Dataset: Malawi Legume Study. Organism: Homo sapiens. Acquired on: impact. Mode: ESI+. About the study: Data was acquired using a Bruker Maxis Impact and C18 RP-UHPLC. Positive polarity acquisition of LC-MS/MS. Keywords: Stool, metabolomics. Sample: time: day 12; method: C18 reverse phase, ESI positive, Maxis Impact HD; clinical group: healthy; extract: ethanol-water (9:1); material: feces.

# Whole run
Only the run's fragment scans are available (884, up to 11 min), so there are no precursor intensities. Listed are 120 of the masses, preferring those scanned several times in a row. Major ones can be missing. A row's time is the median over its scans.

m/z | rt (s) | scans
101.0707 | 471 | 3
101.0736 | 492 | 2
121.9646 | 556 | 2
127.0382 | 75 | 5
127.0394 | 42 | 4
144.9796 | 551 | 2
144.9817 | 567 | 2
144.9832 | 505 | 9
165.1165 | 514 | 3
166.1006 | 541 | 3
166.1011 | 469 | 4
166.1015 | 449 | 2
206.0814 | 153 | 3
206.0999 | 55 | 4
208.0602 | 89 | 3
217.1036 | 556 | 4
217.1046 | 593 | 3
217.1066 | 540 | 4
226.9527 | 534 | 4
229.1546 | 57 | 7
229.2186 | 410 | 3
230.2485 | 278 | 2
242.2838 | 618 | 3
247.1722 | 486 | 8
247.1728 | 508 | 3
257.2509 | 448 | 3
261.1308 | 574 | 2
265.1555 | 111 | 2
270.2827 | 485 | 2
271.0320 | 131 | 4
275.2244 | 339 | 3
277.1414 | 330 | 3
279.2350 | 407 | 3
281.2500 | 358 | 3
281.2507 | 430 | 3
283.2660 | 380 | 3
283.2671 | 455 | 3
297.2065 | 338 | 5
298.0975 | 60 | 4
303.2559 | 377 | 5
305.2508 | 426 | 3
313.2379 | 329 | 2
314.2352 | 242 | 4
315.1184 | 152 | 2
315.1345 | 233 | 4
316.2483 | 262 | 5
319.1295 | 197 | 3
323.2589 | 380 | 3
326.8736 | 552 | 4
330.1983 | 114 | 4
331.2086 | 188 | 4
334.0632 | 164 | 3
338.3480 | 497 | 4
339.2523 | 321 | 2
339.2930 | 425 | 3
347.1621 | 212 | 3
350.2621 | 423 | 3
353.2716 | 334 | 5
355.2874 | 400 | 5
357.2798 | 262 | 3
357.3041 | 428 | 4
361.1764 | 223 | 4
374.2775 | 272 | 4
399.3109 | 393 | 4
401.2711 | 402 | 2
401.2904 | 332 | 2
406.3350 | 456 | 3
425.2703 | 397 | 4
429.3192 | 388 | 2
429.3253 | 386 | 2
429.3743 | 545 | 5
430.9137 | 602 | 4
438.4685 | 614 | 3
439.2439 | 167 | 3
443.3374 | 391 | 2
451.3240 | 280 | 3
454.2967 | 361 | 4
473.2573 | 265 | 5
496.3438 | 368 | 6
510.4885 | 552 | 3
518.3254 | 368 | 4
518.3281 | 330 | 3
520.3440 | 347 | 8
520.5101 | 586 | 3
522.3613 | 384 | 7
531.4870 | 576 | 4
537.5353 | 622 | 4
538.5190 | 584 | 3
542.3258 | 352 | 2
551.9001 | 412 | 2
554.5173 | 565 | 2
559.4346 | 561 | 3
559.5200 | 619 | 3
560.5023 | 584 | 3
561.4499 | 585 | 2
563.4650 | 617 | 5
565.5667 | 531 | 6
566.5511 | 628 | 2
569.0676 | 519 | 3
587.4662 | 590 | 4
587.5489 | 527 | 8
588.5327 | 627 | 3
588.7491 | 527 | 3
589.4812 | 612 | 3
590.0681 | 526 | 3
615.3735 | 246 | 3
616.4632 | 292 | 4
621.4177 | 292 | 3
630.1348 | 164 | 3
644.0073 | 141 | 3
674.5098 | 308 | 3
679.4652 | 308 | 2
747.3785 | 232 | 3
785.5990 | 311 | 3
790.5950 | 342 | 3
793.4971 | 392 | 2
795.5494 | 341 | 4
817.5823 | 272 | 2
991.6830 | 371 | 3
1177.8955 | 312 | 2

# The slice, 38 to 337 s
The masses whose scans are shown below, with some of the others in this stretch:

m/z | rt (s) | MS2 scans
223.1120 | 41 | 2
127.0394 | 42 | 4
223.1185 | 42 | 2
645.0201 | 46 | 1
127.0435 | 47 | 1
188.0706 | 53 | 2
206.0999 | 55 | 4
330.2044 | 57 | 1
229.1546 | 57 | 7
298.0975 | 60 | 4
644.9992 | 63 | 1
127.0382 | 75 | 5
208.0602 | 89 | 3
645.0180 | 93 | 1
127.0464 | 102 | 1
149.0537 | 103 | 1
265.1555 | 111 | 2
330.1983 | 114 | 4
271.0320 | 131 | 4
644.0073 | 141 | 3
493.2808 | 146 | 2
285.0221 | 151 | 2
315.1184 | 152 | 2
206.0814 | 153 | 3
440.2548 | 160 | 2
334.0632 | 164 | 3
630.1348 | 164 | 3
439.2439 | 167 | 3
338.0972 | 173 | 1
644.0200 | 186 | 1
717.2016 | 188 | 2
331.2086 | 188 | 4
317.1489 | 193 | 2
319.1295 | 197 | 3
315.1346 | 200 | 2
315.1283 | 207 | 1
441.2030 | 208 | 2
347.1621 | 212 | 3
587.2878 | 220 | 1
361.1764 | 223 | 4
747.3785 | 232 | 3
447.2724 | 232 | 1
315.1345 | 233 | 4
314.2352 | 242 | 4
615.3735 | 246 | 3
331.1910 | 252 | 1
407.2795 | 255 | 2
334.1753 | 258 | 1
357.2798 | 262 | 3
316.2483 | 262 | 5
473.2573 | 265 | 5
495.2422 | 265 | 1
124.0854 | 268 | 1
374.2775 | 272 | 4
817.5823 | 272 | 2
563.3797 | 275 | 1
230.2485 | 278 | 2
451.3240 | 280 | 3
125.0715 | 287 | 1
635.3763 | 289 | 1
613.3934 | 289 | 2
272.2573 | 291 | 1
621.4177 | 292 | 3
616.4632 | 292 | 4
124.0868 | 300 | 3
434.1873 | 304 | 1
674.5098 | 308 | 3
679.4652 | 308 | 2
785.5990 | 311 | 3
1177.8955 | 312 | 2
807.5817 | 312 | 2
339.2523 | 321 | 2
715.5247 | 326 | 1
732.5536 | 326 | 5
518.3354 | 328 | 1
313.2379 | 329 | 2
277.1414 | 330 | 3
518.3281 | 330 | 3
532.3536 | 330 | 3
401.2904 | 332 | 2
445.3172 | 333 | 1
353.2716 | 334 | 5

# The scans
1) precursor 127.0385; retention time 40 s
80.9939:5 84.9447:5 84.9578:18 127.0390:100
Tentative composition C6H7O3+. A better scan would help confirm this.

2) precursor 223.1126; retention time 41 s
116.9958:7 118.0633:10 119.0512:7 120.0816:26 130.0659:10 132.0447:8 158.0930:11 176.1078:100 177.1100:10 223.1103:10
No confident formula. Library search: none.

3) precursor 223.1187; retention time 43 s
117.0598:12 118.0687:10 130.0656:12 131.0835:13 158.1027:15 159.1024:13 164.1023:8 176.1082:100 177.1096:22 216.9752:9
Precursor loses CH2O2 + H2O to 159.1024. No confident formula. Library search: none.

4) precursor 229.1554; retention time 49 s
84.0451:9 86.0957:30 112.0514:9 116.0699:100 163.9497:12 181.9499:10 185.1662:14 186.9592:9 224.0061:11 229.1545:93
Likely formula C11H20N2O3 ([M+H]+, ion C11H21N2O3+).
Peak assignments: m/z 84.0451 C4H6NO+ | m/z 86.0957 C5H12N+ | m/z 116.0699 C5H10NO2+ | m/z 185.1662 C10H21N2O+ | m/z 229.1545 precursor
Structure candidates for C11H20N2O3 [M+H]+, most likely first: H-Ile-Pro-OH, CCC(C)C(N)C(=O)N1CCCC1C(=O)O: 11% | Leucylproline, CC(C)CC(N)C(=O)N1CCCC1C(=O)O: 3% | something else: 86%

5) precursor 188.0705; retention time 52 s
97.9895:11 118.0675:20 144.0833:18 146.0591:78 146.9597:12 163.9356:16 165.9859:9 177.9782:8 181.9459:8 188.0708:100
Composition C11H10NO2+; not identified further.

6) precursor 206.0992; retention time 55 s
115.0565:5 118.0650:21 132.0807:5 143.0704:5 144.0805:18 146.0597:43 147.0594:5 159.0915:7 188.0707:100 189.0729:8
Low-mass fragments fit 144.0805 C10H10N+, 132.0807 C9H10N+, 118.0650 C8H8N+. No confident formula. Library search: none.

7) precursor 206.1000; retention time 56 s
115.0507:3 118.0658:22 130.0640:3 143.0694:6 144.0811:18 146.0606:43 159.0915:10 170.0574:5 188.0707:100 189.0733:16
Low-mass fragments fit 144.0811 C10H10N+, 118.0658 C8H8N+. No confident formula. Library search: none.

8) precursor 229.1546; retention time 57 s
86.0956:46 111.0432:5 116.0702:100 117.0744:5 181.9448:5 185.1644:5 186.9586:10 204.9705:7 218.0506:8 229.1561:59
Likely formula C11H20N2O3 ([M+H]+, ion C11H21N2O3+). A better scan would help confirm this.
Peak assignments: m/z 86.0956 C5H12N+ | m/z 111.0432 C6H7O2+ | m/z 116.0702 C5H10NO2+ | m/z 185.1644 C10H21N2O+ | m/z 229.1561 precursor
Structure candidates for C11H20N2O3 [M+H]+, most likely first: H-Ile-Pro-OH, CCC(C)C(N)C(=O)N1CCCC1C(=O)O: 17% | Leucylproline, CC(C)CC(N)C(=O)N1CCCC1C(=O)O: 13% | something else: 70%

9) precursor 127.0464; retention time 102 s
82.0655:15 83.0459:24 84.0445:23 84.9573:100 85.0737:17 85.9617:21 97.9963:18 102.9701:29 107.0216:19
Low-mass fragments fit 82.0655 C5H8N+. No confident formula. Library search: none.

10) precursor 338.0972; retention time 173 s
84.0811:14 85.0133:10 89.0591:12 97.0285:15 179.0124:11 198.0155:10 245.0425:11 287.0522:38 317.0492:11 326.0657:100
Low-mass fragments fit 89.0591 C4H9O2+, 84.0811 C5H10N+. No confident formula. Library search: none.

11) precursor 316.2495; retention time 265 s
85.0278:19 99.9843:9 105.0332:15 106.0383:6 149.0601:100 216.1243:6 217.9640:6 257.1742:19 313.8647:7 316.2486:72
Tentative composition C17H34NO4+.
Peak assignments: m/z 85.0278 C4H5O2+ | m/z 105.0332 C7H5O+ | m/z 149.0601 C9H9O2+ | m/z 216.1243 C10H18NO4+ | m/z 257.1742 C14H25O4+ | m/z 316.2486 precursor

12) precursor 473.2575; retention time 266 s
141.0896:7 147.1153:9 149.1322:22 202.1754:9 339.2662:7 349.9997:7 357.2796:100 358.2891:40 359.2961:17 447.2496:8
Likely formula C24H40O7S ([M+H]+, ion C24H41O7S+). Class: Steroids and steroid derivatives.
Peak assignments: m/z 149.1322 C11H17+ | m/z 357.2796 C21H41O2S+

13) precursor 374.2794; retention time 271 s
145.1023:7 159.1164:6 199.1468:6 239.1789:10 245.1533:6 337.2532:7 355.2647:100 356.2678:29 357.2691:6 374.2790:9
Ranked ion formulas (unconfirmed): C22H36N3O2+, score 0.83. The first would be C22H35N3O2 as [M+H]+. Assuming C22H36N3O2+: assigned product ions: 245.1533 C16H21O2+, 239.1789 C18H23+, 199.1468 C15H19+, 159.1164 C12H15+, 145.1023 C11H13+. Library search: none.

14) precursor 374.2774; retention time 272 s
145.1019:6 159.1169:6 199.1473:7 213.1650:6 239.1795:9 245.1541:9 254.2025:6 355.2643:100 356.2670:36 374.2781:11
Low-mass fragments fit 159.1169 C12H15+, 145.1019 C11H13+. No confident formula. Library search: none.

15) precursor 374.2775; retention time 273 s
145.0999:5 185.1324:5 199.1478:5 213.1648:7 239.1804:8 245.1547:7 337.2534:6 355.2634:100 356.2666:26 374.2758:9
Ranked ion formulas (unconfirmed): C22H36N3O2+, score 0.60. The first would be C22H35N3O2 as [M+H]+. Assuming C22H36N3O2+: assigned ions: 245.1547 C16H21O2+, 239.1804 C18H23+, 213.1648 C16H21+, 199.1478 C15H19+, 185.1324 C14H17+. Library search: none.

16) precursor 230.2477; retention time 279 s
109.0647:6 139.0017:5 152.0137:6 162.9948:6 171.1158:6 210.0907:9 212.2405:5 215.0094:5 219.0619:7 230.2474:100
Tentative composition C14H32NO+. A better scan would help confirm this.

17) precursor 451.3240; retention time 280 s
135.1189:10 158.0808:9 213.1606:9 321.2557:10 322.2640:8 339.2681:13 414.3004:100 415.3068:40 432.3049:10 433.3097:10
[M+H]+ of C26H43NO5: Glycoursodeoxycholic acid, CC(CCC(=O)NCC(=O)O)C1CCC2C3C(O)CC4CC(O)CCC4(C)C3CCC12C, or an isomer much like it. The selected precursor is its M+1 isotope peak.

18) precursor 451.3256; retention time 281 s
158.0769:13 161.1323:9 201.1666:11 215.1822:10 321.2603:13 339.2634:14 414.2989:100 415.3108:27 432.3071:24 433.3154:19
Tentative composition C26H44NO5+. The selected precursor is its M+1 isotope peak.

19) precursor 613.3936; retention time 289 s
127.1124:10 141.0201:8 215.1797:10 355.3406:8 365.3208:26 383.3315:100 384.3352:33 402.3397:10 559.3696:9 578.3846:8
Likely formula C33H56O10 ([M+H]+, ion C33H57O10+). Class: Steroids and steroid derivatives. A better scan would help confirm this.
Peak assignments: m/z 127.1124 C8H15O+ | m/z 215.1797 C16H23+ | m/z 383.3315 C27H43O+
Structure candidates for C33H56O10 [M+H]+, most likely first: cholestane-3,7,12,25-tetrol-3-glucuronide, CC(CCCC(C)(C)O)C1CCC2C3C(O)CC4CC(OC5OC(C(=O)O)C(O)C(O)C5O)CCC4(C)C3CC(O)C12C: 37% | something else: 63%

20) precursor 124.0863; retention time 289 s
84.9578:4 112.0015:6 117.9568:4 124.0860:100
Tentative composition C6H10N3+. A better scan would help confirm this.

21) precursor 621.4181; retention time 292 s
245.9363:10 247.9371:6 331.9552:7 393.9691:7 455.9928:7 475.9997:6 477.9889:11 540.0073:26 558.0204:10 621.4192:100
Composition C30H62NaO11+; not identified further. This ion alone may not settle the call.

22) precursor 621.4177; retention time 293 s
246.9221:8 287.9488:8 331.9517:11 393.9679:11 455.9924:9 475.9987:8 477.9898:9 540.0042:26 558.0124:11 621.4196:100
Composition C30H62NaO11+; not identified further. This ion alone may not settle the call.

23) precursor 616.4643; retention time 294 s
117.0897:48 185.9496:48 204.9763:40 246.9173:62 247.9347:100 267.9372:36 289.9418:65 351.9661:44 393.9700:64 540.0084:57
Composition C30H66NO11+; not identified further. A better scan would help confirm this. Much of the strong signal is not assigned to this ion.

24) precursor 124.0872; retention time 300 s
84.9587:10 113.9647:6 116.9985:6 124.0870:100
Tentative composition C6H10N3+.

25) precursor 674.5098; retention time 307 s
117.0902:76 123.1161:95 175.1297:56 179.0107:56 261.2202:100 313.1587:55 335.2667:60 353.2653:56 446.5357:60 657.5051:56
Tentative composition C33H72NO12+. A better scan would help confirm this.

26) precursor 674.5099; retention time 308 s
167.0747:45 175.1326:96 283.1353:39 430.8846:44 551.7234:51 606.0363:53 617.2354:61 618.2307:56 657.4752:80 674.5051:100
Tentative composition C33H72NO12+. A better scan would help confirm this.

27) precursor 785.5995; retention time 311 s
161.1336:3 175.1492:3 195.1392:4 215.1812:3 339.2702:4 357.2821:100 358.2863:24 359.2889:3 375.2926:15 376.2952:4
Composition C48H81O8+; not identified further.

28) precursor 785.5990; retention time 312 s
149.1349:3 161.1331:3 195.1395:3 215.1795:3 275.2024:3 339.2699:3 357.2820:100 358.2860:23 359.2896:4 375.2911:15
Composition C48H81O8+; not identified further.

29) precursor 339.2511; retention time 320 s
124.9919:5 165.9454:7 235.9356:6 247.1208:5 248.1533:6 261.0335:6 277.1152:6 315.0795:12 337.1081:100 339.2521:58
Tentative composition C18H36NaO4+. A better scan would help confirm this. Much of the strong signal is not assigned to this ion.

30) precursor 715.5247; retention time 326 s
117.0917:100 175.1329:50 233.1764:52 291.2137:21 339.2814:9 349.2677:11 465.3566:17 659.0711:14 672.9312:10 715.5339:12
[M+H]+ of C36H74O13, probably PPG (12), CC(O)COC(C)COC(C)COC(C)COC(C)COC(C)COC(C)COC(C)COC(C)COC(C)COC(C)COC(C)CO. Class: Organooxygen compounds.
Peak assignments: m/z 117.0917 C6H13O2+ | m/z 175.1329 C9H19O3+ | m/z 233.1764 C12H25O4+
Structure candidates for C36H74O13 [M+H]+, most likely first: PPG (12), CC(O)COC(C)COC(C)COC(C)COC(C)COC(C)COC(C)COC(C)COC(C)COC(C)COC(C)COC(C)CO: 84% | something else: 16%

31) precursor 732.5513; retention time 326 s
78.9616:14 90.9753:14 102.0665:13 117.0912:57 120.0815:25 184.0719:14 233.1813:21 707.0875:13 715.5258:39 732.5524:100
Elutes with scan 30, and the two masses fit one molecule, C36H74O13, as [M+H]+ there and [M+NH4]+ here. So this ion is probably C36H78NO13+.

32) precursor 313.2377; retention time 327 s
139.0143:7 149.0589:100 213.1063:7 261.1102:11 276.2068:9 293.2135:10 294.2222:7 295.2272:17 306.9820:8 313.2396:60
Tentative composition C18H33O4+.
Peak assignments: m/z 149.0589 C9H9O2+ | m/z 295.2272 C18H31O3+ | m/z 313.2396 precursor

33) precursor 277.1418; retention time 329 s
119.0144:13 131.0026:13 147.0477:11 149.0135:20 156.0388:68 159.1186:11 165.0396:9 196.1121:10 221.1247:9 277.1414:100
No confident formula. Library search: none.

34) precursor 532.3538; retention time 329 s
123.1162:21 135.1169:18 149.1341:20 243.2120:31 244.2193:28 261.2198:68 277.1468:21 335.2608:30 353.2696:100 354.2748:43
Tentative composition C29H52NNaO4P+. This ion alone may not settle the call.

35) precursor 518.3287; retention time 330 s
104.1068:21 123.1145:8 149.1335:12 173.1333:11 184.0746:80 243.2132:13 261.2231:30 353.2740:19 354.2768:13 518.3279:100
Tentatively the lipid LPC 18:3 (C26H48NO7P, [M+H]+). A better scan would help confirm this.
Peak assignments: m/z 104.1068 C5H14NO+ | m/z 149.1335 C11H17+ | m/z 173.1333 C13H17+ | m/z 261.2231 C18H29O+ | m/z 518.3279 precursor

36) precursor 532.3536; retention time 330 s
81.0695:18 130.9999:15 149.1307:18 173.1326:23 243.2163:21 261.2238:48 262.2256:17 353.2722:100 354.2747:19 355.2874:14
Tentative composition C29H52NNaO4P+. This ion alone may not settle the call.
Peak assignments: m/z 81.0695 C6H9+ | m/z 173.1326 C13H17+

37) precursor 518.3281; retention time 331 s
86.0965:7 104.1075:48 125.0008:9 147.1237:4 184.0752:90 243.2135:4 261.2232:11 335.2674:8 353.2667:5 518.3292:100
Low-mass fragments fit 104.1075 C5H14NO+, 86.0965 C5H12N+. Often a marker: 104.1075 (choline); isomers are possible. No confident formula. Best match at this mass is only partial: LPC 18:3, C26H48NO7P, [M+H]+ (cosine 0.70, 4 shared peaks).

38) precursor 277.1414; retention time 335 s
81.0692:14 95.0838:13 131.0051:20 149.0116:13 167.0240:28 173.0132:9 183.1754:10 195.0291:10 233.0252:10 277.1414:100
Tentative composition C16H21O4+. This spectrum alone may not be enough to confirm it.

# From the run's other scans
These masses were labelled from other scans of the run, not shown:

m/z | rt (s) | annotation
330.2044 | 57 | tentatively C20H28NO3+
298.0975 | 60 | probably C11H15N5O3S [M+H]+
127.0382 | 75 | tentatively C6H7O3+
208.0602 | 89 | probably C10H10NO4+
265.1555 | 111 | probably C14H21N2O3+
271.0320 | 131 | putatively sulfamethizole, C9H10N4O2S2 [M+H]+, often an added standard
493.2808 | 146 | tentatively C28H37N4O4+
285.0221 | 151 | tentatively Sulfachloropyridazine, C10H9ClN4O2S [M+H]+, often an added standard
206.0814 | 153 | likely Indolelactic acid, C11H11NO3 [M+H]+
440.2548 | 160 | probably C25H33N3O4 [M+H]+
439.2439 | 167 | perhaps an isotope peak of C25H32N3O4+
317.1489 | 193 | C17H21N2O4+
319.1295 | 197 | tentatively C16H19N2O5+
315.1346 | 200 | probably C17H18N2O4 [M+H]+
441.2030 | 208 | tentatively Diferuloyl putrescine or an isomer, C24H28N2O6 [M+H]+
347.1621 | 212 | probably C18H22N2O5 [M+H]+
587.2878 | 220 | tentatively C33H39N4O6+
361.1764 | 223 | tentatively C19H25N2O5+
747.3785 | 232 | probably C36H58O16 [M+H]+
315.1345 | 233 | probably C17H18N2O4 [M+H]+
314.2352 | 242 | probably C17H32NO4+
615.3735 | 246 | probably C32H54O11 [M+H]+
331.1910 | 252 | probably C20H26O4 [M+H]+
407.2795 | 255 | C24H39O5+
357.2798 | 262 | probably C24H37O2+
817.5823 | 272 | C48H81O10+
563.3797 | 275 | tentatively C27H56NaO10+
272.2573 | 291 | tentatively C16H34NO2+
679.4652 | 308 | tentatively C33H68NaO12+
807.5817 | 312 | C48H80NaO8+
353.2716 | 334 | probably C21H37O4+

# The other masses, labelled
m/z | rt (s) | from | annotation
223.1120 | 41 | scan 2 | not assigned
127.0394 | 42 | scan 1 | tentatively C6H7O3+
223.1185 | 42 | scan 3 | not assigned
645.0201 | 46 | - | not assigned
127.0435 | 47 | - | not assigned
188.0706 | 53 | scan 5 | probably C11H10NO2+
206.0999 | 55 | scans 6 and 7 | not assigned
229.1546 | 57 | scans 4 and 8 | probably C11H20N2O3 [M+H]+
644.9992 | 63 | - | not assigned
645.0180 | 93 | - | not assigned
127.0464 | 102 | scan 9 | not assigned
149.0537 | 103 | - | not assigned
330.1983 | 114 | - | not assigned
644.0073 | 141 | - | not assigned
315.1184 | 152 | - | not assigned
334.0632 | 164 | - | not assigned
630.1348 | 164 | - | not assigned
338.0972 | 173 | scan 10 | not assigned
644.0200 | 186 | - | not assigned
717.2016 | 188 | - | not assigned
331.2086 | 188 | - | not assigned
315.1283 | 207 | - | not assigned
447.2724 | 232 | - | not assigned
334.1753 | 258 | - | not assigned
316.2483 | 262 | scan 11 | tentatively C17H34NO4+
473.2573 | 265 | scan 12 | probably C24H40O7S [M+H]+
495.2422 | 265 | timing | probably [M+Na]+ of the molecule that gives 473.2573 (C24H40O7S)
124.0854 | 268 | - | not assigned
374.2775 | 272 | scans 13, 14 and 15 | not assigned
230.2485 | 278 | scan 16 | tentatively C14H32NO+
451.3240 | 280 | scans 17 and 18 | perhaps an isotope peak of C26H44NO5+
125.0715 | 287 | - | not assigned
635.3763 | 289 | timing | probably [M+Na]+ of the molecule that gives 613.3934 (C33H56O10)
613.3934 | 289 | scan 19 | probably C33H56O10 [M+H]+
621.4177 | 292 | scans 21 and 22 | probably C30H62NaO11+
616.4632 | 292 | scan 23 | probably C30H66NO11+ (the spectrum may be mixed)
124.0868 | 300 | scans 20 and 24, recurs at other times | tentatively C6H10N3+ (perhaps background, or a peak's tail)
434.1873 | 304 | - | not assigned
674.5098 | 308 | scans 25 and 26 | tentatively C33H72NO12+
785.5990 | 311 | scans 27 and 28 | probably C48H81O8+
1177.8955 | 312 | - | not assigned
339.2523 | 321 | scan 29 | tentatively C18H36NaO4+ (the spectrum may be mixed)
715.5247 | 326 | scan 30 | likely PPG (12), C36H74O13 [M+H]+, usually a lab contaminant
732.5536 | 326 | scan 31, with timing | probably [M+NH4]+ of the molecule that gives 715.5247 (likely PPG (12)), usually a lab contaminant
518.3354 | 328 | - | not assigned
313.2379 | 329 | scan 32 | tentatively C18H33O4+
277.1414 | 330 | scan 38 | tentatively C16H21O4+
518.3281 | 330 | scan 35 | tentatively LPC 18:3, C26H48NO7P [M+H]+
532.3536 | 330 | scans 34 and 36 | tentatively C29H52NNaO4P+
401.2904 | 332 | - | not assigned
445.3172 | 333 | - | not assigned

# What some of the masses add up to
- At 265 s, 2 masses probably come from one molecule, C24H40O7S: 473.2573 [M+H]+ and 495.2422 [M+Na]+.
- At 289 s, 2 masses probably come from one molecule, C33H56O10: 613.3934 [M+H]+ and 635.3763 [M+Na]+.
- At 326 s, 2 masses probably come from one molecule, likely PPG (12) (C36H74O13), usually a lab contaminant: 715.5247 [M+H]+ and 732.5536 [M+NH4]+.